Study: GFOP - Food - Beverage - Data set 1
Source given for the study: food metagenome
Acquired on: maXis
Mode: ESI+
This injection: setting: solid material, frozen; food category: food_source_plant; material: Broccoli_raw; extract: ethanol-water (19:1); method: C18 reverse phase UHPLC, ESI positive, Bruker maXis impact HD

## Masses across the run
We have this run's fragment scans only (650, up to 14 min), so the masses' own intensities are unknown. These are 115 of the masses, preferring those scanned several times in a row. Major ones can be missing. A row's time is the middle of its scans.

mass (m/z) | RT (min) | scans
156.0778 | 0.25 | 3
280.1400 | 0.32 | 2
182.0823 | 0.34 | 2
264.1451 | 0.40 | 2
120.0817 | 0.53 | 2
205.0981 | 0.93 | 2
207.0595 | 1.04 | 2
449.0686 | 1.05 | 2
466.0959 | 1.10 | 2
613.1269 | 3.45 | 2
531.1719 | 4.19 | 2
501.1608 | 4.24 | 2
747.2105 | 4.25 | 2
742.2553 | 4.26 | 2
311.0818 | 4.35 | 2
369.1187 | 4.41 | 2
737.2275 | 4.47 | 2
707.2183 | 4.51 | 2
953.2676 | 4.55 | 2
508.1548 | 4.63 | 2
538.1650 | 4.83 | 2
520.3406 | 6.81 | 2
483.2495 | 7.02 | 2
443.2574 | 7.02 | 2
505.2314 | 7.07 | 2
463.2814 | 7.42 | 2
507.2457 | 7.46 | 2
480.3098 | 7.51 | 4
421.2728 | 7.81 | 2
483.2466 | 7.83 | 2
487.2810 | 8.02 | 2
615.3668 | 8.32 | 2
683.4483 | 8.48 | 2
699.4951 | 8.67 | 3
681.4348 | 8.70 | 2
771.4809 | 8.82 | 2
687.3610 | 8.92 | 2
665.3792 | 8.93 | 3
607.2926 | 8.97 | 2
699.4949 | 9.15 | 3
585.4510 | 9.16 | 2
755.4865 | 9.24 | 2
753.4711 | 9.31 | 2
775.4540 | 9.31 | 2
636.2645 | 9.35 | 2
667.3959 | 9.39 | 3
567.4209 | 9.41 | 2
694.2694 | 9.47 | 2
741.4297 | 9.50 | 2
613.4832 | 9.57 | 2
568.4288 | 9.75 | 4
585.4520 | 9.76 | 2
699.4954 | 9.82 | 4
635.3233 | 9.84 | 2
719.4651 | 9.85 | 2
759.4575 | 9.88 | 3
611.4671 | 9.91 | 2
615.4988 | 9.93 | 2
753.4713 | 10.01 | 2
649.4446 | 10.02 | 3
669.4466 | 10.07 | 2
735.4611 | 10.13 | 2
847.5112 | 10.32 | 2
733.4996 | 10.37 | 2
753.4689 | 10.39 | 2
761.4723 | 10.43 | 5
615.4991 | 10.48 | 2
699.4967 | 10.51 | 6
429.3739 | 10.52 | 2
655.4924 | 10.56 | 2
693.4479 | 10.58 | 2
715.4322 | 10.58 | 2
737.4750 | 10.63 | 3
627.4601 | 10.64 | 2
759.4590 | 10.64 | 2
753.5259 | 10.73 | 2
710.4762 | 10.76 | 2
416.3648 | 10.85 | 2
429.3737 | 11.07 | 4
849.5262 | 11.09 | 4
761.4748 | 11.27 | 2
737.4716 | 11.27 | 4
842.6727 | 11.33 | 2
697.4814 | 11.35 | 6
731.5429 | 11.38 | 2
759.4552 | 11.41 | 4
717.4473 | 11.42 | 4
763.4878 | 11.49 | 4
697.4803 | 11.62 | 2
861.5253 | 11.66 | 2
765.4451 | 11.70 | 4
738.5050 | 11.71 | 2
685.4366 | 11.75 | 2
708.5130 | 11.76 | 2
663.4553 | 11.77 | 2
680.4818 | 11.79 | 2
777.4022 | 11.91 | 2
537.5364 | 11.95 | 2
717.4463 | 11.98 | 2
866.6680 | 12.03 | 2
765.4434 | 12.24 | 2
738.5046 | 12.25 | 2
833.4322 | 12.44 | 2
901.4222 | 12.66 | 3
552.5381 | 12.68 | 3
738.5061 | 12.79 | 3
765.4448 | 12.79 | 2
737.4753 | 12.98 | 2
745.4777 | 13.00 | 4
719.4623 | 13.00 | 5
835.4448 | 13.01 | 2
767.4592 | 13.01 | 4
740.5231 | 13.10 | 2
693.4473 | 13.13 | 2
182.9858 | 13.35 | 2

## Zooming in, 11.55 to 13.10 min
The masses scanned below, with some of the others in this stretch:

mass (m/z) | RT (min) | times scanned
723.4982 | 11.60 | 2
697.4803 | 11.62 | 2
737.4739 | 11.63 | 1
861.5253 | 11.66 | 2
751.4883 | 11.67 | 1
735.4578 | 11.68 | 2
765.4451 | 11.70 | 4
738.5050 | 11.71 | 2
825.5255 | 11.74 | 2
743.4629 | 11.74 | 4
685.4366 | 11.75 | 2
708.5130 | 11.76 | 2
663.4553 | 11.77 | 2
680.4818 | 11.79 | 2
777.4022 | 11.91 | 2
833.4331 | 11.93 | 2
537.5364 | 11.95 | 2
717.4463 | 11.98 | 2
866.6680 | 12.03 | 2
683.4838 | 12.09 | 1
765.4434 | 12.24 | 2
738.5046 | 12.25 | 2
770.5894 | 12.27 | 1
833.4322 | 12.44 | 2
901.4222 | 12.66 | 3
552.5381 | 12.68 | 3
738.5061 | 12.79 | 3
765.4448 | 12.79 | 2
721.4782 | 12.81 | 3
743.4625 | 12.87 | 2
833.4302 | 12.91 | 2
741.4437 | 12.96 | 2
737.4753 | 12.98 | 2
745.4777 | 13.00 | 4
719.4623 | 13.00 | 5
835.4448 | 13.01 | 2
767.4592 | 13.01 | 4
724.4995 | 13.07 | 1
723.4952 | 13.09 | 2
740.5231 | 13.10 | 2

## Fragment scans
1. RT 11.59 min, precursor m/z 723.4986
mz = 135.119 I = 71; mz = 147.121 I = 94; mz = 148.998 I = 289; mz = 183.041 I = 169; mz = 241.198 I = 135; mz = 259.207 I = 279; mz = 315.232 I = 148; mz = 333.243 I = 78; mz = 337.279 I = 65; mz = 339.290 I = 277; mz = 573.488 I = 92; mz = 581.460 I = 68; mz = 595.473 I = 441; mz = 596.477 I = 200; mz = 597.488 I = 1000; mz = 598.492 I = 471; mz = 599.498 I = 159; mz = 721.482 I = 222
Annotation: Likely formula C41H71O8P ([M+H]+, ion C41H72O8P+).

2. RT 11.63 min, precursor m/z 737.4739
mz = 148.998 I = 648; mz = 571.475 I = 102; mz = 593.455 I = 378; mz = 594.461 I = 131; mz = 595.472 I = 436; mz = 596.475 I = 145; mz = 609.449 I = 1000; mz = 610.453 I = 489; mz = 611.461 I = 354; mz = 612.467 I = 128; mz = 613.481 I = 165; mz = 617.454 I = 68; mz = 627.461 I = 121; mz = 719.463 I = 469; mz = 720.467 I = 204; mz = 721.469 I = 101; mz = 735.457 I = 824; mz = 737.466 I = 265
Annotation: Tentative composition C39H71NaO9P+. Another ion of the same compound would help confirm this. Estimated probability 0.56.
Peak formulas, by exact mass:
- 148.998: C2H7NaO4P+
- 611.461: C37H65NaO3P+
- 719.463: C39H69NaO8P+

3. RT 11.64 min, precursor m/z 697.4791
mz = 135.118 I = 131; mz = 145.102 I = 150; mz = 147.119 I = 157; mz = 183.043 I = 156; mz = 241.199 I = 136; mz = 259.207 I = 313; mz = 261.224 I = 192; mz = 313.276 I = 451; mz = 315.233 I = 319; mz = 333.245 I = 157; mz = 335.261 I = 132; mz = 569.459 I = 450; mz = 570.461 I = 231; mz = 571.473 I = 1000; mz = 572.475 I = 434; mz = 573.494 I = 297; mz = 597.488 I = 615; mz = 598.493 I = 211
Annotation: Likely formula C39H69O8P ([M+H]+, ion C39H70O8P+). Estimated probability 0.88.
Peak formulas, by exact mass:
- 135.118: C10H15+
- 145.102: C11H13+
- 183.043: C5H12O5P+
- 259.207: C18H27O+
- 261.224: C18H29O+
- 313.276: C19H37O3+
- 315.233: C21H31O2+
- 333.245: C21H33O3+
- 335.261: C21H35O3+
- 573.494: C37H65O4+
- 597.488: C39H65O4+

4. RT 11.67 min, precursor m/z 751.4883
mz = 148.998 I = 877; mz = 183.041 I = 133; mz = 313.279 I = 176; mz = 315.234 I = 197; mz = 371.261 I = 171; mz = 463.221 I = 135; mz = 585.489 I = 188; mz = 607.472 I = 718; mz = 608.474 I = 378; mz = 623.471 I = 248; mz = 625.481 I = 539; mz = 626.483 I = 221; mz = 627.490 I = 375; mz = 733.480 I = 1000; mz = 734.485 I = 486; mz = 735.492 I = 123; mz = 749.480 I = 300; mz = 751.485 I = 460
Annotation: Mass differences fit H2O to 733.480. Ranked ion formulas (unconfirmed): C44H67N2O8+, score 0.12. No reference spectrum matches.

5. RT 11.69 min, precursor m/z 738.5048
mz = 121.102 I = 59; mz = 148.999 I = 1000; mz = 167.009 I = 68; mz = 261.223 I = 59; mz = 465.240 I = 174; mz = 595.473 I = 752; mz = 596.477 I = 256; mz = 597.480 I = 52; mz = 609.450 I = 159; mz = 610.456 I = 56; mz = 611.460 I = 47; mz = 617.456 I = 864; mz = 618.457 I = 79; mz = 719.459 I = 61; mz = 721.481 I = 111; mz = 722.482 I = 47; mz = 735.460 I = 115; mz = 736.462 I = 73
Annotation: Tentative composition C41H73NO8P+. Estimated probability 0.84.
Peak formulas, by exact mass:
- 121.102: C9H13+
- 261.223: C18H29O+
- 465.240: C25H38O6P+
- 617.456: C34H66O7P+
- 721.481: C41H70O8P+

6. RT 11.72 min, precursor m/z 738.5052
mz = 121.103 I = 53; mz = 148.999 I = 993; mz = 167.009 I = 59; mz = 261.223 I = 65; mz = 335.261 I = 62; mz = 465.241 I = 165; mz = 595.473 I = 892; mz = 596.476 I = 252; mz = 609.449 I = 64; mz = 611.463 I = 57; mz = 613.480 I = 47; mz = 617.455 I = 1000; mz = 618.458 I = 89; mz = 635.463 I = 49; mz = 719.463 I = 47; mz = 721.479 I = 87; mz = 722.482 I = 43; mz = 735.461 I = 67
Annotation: Tentative composition C41H73NO8P+. Estimated probability 0.84.
Peak formulas, by exact mass:
- 121.103: C9H13+
- 261.223: C18H29O+
- 335.261: C21H35O3+
- 465.241: C25H38O6P+
- 617.455: C34H66O7P+
- 635.463: C34H68O8P+
- 721.479: C41H70O8P+

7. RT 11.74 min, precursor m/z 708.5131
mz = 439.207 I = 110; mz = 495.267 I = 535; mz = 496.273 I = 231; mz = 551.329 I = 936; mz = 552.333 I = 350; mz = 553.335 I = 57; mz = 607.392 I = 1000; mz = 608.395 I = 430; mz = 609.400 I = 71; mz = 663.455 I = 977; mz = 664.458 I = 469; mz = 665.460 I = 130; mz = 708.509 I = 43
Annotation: Mass differences fit C2H7N to 663.455. Ranked ion formulas (unconfirmed): C37H76NO7P2+, score 0.12. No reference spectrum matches.

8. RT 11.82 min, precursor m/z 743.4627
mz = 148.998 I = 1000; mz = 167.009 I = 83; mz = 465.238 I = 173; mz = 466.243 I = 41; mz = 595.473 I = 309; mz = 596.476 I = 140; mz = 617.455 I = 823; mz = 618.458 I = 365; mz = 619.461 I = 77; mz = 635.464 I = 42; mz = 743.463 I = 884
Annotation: Tentatively CCC=CCC=CCC=CCCCCCCCC(=O)OCC(COP(=O)(O)OCC)OC(=O)CCCCCCCC=CCC=CCC=CCC or a related isomer (C41H69O8P, [M+Na]+). Estimated probability 0.52.
Peak formulas, by exact mass:
- 148.998: C2H7NaO4P+
- 167.009: C2H9NaO5P+
- 743.463: C41H69NaO8P+ (precursor)

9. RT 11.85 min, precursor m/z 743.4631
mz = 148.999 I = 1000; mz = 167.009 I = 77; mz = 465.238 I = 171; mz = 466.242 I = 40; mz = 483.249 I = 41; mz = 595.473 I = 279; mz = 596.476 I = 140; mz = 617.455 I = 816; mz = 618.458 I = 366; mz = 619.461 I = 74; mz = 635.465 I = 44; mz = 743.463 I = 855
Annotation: Tentatively CCC=CCC=CCC=CCCCCCCCC(=O)OCC(COP(=O)(O)OCC)OC(=O)CCCCCCCC=CCC=CCC=CCC or a related isomer (C41H69O8P, [M+Na]+). Estimated probability 0.52. Likely class: Glycerophospholipids.
Peak formulas, by exact mass:
- 148.999: C2H7NaO4P+
- 167.009: C2H9NaO5P+
- 743.463: C41H69NaO8P+ (precursor)

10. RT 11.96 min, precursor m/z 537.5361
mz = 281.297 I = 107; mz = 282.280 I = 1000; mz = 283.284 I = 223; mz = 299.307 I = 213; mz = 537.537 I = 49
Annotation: Tentatively N-[2-(hexadecanoylamino)ethyl]hexadecanamide, CCCCCCCCCCCCCCCC(=O)NCCNC(=O)CCCCCCCCCCCCCCC or a related isomer (C34H68N2O2, [M+H]+). Estimated probability 0.68.
Peak formulas, by exact mass:
- 281.297: C18H37N2+
- 282.280: C18H36NO+
- 299.307: C18H39N2O+
- 537.537: C34H69N2O2+ (precursor)

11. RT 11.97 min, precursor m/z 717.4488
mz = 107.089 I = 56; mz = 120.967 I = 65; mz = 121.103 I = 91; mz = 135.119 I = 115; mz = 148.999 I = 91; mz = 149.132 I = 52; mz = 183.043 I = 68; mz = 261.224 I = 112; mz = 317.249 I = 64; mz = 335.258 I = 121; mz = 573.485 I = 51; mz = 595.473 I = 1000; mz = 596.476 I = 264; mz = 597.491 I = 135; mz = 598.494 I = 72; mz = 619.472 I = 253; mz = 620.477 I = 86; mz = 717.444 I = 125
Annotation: Mass differences fit H3PO4 to 619.472. Low-mass fragments fit 135.119 C10H15+, 121.103 C9H13+. No confident formula. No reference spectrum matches.

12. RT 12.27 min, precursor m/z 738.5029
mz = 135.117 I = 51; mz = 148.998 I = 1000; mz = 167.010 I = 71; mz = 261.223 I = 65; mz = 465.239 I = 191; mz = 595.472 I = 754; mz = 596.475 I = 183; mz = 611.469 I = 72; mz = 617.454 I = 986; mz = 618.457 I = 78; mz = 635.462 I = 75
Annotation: Tentative composition C41H73NO8P+. Estimated probability 0.84.
Peak formulas, by exact mass:
- 135.117: C10H15+
- 167.010: C4H8O5P+
- 261.223: C18H29O+
- 465.239: C25H38O6P+
- 617.454: C34H66O7P+
- 635.462: C34H68O8P+

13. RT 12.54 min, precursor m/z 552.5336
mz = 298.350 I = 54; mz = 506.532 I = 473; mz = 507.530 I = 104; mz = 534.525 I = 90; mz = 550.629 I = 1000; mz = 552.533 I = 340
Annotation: Tentative composition C35H70NO3+. A better scan would help confirm this.

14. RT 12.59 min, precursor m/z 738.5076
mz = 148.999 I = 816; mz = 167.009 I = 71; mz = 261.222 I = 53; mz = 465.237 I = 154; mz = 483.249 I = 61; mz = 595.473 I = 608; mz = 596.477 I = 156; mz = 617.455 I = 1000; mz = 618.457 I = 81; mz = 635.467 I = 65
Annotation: Tentative composition C41H73NO8P+. Estimated probability 0.84.
Peak formulas, by exact mass:
- 261.222: C18H29O+
- 483.249: C25H40O7P+
- 617.455: C34H66O7P+

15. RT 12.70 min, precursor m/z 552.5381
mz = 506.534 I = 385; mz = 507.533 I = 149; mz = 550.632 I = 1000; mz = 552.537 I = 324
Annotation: Tentative composition C35H70NO3+.

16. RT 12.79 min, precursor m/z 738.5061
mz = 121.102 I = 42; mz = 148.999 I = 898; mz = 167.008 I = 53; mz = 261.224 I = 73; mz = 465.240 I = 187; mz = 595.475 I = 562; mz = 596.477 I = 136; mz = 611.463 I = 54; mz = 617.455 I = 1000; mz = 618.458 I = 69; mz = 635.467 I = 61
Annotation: Tentative composition C41H73NO8P+. Estimated probability 0.84.
Peak formulas, by exact mass:
- 121.102: C9H13+
- 261.224: C18H29O+
- 465.240: C25H38O6P+
- 617.455: C34H66O7P+

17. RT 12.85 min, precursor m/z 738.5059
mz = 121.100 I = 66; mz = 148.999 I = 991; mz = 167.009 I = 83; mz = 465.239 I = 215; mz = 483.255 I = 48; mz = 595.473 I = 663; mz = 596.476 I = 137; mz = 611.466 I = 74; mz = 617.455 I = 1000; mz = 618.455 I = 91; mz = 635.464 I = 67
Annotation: Tentative composition C41H73NO8P+. Estimated probability 0.84.
Peak formulas, by exact mass:
- 121.100: C9H13+
- 148.999: C4H6O4P+
- 465.239: C25H38O6P+
- 483.255: C25H40O7P+
- 617.455: C34H66O7P+

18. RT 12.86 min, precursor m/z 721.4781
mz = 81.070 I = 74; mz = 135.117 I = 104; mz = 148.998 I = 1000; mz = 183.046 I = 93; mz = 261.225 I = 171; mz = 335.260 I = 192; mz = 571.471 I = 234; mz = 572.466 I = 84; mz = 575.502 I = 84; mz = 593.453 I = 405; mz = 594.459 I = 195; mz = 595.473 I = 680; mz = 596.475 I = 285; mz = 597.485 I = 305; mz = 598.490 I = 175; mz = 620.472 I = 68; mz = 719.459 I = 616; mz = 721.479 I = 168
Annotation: Likely formula C39H71O8P ([M+Na]+, ion C39H71NaO8P+). Estimated probability 0.72.
Peak formulas, by exact mass:
- 81.070: C6H9+
- 135.117: C10H15+
- 148.998: C2H7NaO4P+
- 183.046: C12H7O2+
- 261.225: C18H29O+
- 721.479: C39H71NaO8P+ (precursor)

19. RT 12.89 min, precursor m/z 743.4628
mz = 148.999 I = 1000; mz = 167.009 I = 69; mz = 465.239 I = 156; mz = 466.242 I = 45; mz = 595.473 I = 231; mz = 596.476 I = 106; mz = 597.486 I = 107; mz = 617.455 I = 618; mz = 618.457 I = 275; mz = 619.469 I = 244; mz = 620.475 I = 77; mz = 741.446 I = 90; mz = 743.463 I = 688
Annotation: Tentatively CCC=CCC=CCC=CCCCCCCCC(=O)OCC(COP(=O)(O)OCC)OC(=O)CCCCCCCC=CCC=CCC=CCC or a related isomer (C41H69O8P, [M+Na]+). Estimated probability 0.51.
Peak formulas, by exact mass:
- 148.999: C2H7NaO4P+
- 167.009: C2H9NaO5P+
- 743.463: C41H69NaO8P+ (precursor)

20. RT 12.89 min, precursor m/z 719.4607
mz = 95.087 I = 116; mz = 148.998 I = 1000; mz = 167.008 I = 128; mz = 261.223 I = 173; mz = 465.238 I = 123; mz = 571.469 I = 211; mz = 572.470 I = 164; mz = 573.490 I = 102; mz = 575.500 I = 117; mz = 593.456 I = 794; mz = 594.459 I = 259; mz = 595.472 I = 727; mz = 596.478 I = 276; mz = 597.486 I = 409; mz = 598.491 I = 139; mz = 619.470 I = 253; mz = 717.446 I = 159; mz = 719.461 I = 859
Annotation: Likely formula C39H69O8P ([M+Na]+, ion C39H69NaO8P+). Estimated probability 0.91.
Peak formulas, by exact mass:
- 95.087: C7H11+
- 148.998: C2H7NaO4P+
- 167.008: C2H9NaO5P+
- 595.472: C37H64NaO4+
- 597.486: C37H66NaO4+
- 719.461: C39H69NaO8P+ (precursor)

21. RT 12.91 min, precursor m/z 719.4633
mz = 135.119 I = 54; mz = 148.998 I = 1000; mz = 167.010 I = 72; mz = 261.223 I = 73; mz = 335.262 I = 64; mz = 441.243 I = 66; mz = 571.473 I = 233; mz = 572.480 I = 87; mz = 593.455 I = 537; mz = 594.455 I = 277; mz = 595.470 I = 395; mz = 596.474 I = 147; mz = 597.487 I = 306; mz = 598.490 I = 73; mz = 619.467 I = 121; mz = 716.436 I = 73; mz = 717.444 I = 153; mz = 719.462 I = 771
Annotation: Likely formula C39H69O8P ([M+Na]+, ion C39H69NaO8P+). Estimated probability 0.92. Likely class: Glycerophospholipids.
Peak formulas, by exact mass:
- 135.119: C10H15+
- 148.998: C2H7NaO4P+
- 335.262: C21H35O3+
- 597.487: C37H66NaO4+
- 719.462: C39H69NaO8P+ (precursor)

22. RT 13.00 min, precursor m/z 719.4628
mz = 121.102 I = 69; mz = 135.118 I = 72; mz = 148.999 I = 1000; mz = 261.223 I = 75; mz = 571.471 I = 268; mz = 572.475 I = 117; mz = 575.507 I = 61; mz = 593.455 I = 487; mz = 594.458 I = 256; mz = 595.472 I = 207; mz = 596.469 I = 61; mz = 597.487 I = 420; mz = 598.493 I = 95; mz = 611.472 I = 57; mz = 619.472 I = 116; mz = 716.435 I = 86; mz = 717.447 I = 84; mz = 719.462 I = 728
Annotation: Likely formula C39H69O8P ([M+Na]+, ion C39H69NaO8P+). Estimated probability 0.92.
Peak formulas, by exact mass:
- 121.102: C9H13+
- 135.118: C10H15+
- 148.999: C2H7NaO4P+
- 261.223: C18H29O+
- 595.472: C37H64NaO4+
- 597.487: C37H66NaO4+
- 719.462: C39H69NaO8P+ (precursor)

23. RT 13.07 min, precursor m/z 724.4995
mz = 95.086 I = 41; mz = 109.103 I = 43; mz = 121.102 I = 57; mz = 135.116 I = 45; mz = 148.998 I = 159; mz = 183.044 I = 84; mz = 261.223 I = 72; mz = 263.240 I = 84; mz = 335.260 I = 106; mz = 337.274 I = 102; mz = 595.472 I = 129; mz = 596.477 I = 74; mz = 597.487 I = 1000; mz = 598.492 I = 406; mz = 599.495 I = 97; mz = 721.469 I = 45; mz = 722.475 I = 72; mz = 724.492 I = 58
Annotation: Ion formula C41H72O8P+; adduct and structure open. The selected precursor is its M+1 isotope peak.

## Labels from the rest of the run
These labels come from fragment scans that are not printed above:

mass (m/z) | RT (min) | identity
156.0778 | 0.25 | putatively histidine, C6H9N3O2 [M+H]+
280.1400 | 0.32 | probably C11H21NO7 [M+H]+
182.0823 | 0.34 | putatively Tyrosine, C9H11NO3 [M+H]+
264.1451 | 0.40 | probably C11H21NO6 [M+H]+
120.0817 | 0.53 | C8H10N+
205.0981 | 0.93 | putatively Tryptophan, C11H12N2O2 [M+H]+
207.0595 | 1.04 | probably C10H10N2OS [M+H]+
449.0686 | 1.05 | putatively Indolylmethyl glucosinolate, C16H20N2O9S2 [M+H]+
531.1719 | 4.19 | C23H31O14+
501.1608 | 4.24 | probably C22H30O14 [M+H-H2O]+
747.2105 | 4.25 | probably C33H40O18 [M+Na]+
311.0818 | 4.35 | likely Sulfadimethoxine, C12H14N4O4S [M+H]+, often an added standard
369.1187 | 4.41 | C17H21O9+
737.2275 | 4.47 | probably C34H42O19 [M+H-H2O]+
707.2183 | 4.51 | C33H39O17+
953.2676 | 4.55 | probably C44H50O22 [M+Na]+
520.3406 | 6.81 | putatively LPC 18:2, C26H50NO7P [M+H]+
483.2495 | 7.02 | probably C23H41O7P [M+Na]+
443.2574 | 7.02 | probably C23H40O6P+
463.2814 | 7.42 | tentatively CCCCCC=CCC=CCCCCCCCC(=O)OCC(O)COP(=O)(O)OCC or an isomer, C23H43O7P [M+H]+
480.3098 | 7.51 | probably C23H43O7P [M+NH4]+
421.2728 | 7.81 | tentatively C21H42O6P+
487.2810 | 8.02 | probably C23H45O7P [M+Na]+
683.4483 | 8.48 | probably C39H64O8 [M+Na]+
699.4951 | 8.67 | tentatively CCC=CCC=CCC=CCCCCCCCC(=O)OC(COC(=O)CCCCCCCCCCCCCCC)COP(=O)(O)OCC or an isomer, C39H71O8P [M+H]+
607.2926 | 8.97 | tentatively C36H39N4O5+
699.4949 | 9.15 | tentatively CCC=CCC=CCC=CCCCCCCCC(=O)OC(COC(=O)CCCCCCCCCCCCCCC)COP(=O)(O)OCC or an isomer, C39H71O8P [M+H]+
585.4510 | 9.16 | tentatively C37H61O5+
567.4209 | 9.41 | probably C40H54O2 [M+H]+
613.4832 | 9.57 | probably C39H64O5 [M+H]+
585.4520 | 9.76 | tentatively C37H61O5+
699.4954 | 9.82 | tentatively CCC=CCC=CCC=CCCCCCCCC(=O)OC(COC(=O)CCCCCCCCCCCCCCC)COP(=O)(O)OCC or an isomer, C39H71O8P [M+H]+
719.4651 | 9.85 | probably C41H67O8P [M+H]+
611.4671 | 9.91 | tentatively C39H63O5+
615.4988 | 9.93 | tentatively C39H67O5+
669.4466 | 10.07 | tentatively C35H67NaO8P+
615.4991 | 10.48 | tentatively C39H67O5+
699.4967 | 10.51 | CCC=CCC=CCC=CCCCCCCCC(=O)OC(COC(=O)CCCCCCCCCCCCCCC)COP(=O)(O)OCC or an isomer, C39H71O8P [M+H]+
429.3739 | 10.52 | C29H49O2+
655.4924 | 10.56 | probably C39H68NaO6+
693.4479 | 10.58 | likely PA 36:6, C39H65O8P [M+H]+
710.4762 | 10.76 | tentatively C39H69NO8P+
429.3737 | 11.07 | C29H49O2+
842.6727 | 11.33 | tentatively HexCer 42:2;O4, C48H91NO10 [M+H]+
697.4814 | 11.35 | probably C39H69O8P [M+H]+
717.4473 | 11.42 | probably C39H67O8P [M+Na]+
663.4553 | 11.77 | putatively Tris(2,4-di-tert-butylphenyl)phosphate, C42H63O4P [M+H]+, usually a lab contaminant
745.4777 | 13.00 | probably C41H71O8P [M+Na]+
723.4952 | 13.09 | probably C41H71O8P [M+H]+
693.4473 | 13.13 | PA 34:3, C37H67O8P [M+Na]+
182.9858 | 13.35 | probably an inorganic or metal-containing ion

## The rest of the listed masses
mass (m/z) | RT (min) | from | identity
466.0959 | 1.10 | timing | probably [M+NH4]+ of the molecule that gives 449.0686 (putatively Indolylmethyl glucosinolate)
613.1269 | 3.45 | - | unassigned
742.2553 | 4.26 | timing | probably [M+NH4]+ of the molecule that gives 747.2105 (C33H40O18)
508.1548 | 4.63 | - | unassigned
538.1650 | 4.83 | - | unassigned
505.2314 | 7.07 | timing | probably [M+2Na-H]+ of the molecule that gives 483.2495 (C23H41O7P)
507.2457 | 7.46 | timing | probably [M+2Na-H]+ of the molecule that gives 463.2814 (tentatively CCCCCC=CCC=CCCCCCCCC(=O)OCC(O)COP(=O)(O)OCC or an isomer)
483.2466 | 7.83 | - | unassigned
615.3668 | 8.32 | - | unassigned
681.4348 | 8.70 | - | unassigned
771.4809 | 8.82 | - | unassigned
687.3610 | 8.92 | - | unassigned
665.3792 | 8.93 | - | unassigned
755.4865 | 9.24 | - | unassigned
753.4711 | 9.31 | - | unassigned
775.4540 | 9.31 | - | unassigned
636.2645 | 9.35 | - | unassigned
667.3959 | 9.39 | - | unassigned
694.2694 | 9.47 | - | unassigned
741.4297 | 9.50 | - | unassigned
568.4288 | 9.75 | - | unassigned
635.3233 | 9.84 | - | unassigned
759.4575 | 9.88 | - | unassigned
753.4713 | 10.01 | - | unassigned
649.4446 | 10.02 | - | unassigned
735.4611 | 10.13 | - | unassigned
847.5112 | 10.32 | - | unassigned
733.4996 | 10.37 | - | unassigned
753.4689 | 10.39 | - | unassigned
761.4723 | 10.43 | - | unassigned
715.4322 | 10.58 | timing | probably [M+Na]+ of the molecule that gives 693.4479 (likely PA 36:6)
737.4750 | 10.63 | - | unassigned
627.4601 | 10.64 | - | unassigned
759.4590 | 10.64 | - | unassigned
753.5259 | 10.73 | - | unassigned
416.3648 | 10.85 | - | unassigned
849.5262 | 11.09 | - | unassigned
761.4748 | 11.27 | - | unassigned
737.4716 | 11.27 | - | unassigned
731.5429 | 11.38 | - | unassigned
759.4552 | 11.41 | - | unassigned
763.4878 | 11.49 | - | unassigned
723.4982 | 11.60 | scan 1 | probably C41H71O8P [M+H]+
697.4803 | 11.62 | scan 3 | probably C39H69O8P [M+H]+
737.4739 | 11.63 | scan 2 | tentatively C39H71NaO9P+
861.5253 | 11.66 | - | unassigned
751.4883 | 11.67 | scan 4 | unassigned
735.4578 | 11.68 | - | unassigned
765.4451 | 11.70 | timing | probably [M+2Na-H]+ of the molecule that gives 743.4629 (C41H69O8P)
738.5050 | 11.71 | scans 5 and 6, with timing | probably [M+NH4]+ of the molecule that gives 743.4629 (C41H69O8P)
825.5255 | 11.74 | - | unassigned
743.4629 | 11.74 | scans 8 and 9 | tentatively CCC=CCC=CCC=CCCCCCCCC(=O)OCC(COP(=O)(O)OCC)OC(=O)CCCCCCCC=CCC=CCC=CCC or an isomer, C41H69O8P [M+Na]+
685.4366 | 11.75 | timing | probably [M+Na]+ of the molecule that gives 663.4553 (putatively Tris(2,4-di-tert-butylphenyl)phosphate), usually a lab contaminant
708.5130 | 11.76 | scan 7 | unassigned
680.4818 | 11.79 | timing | probably [M+NH4]+ of the molecule that gives 663.4553 (putatively Tris(2,4-di-tert-butylphenyl)phosphate), usually a lab contaminant
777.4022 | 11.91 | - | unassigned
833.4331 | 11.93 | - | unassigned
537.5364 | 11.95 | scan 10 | tentatively N-[2-(hexadecanoylamino)ethyl]hexadecanamide or an isomer, C34H68N2O2 [M+H]+, usually a lab contaminant
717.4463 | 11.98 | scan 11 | unassigned
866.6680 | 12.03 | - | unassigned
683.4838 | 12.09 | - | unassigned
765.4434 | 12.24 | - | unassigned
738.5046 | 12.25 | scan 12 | tentatively C41H73NO8P+
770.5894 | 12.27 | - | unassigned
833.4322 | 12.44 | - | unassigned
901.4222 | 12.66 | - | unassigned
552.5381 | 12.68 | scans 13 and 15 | tentatively C35H70NO3+
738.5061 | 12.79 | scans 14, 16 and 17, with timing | probably [M+NH4]+ of the molecule that gives 743.4625 (C41H69O8P)
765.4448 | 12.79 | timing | probably [M+2Na-H]+ of the molecule that gives 743.4625 (C41H69O8P)
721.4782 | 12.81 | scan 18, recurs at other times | probably C39H71O8P [M+Na]+ (perhaps background, or a peak's tail)
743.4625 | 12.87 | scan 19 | tentatively CCC=CCC=CCC=CCCCCCCCC(=O)OCC(COP(=O)(O)OCC)OC(=O)CCCCCCCC=CCC=CCC=CCC or an isomer, C41H69O8P [M+Na]+
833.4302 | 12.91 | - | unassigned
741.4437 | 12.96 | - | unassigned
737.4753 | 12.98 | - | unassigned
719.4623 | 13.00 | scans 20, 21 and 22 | probably C39H69O8P [M+Na]+
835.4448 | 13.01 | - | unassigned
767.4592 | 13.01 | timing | probably [M+2Na-H]+ of the molecule that gives 723.4952 (C41H71O8P)
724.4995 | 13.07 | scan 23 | perhaps an isotope peak of C41H72O8P+
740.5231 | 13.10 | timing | probably [M+NH4]+ of the molecule that gives 723.4952 (C41H71O8P)

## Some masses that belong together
- At 1.05 min, 2 masses probably come from one molecule, putatively Indolylmethyl glucosinolate (C16H20N2O9S2): 449.0686 [M+H]+ and 466.0959 [M+NH4]+.
- At 4.25 min, 2 masses probably come from one molecule, C33H40O18: 747.2105 [M+Na]+ and 742.2553 [M+NH4]+.
- At 7.02 min, 2 masses probably come from one molecule, C23H41O7P: 483.2495 [M+Na]+ and 505.2314 [M+2Na-H]+.
- At 7.42 min, 2 masses probably come from one molecule, tentatively CCCCCC=CCC=CCCCCCCCC(=O)OCC(O)COP(=O)(O)OCC or an isomer (C23H43O7P): 463.2814 [M+H]+ and 507.2457 [M+2Na-H]+.
- At 10.58 min, 2 masses probably come from one molecule, likely PA 36:6 (C39H65O8P): 693.4479 [M+H]+ and 715.4322 [M+Na]+.
- At 11.74 min, 3 masses probably come from one molecule, tentatively CCC=CCC=CCC=CCCCCCCCC(=O)OCC(COP(=O)(O)OCC)OC(=O)CCCCCCCC=CCC=CCC=CCC or an isomer (C41H69O8P): 743.4629 [M+Na]+, 738.5050 [M+NH4]+ and 765.4451 [M+2Na-H]+.
- At 11.77 min, 3 masses probably come from one molecule, putatively Tris(2,4-di-tert-butylphenyl)phosphate (C42H63O4P), usually a lab contaminant: 663.4553 [M+H]+, 685.4366 [M+Na]+ and 680.4818 [M+NH4]+.
- At 12.87 min, 3 masses probably come from one molecule, tentatively CCC=CCC=CCC=CCCCCCCCC(=O)OCC(COP(=O)(O)OCC)OC(=O)CCCCCCCC=CCC=CCC=CCC or an isomer (C41H69O8P): 743.4625 [M+Na]+, 738.5061 [M+NH4]+ and 765.4448 [M+2Na-H]+.
- At 13.09 min, 3 masses probably come from one molecule, C41H71O8P: 723.4952 [M+H]+, 740.5231 [M+NH4]+ and 767.4592 [M+2Na-H]+.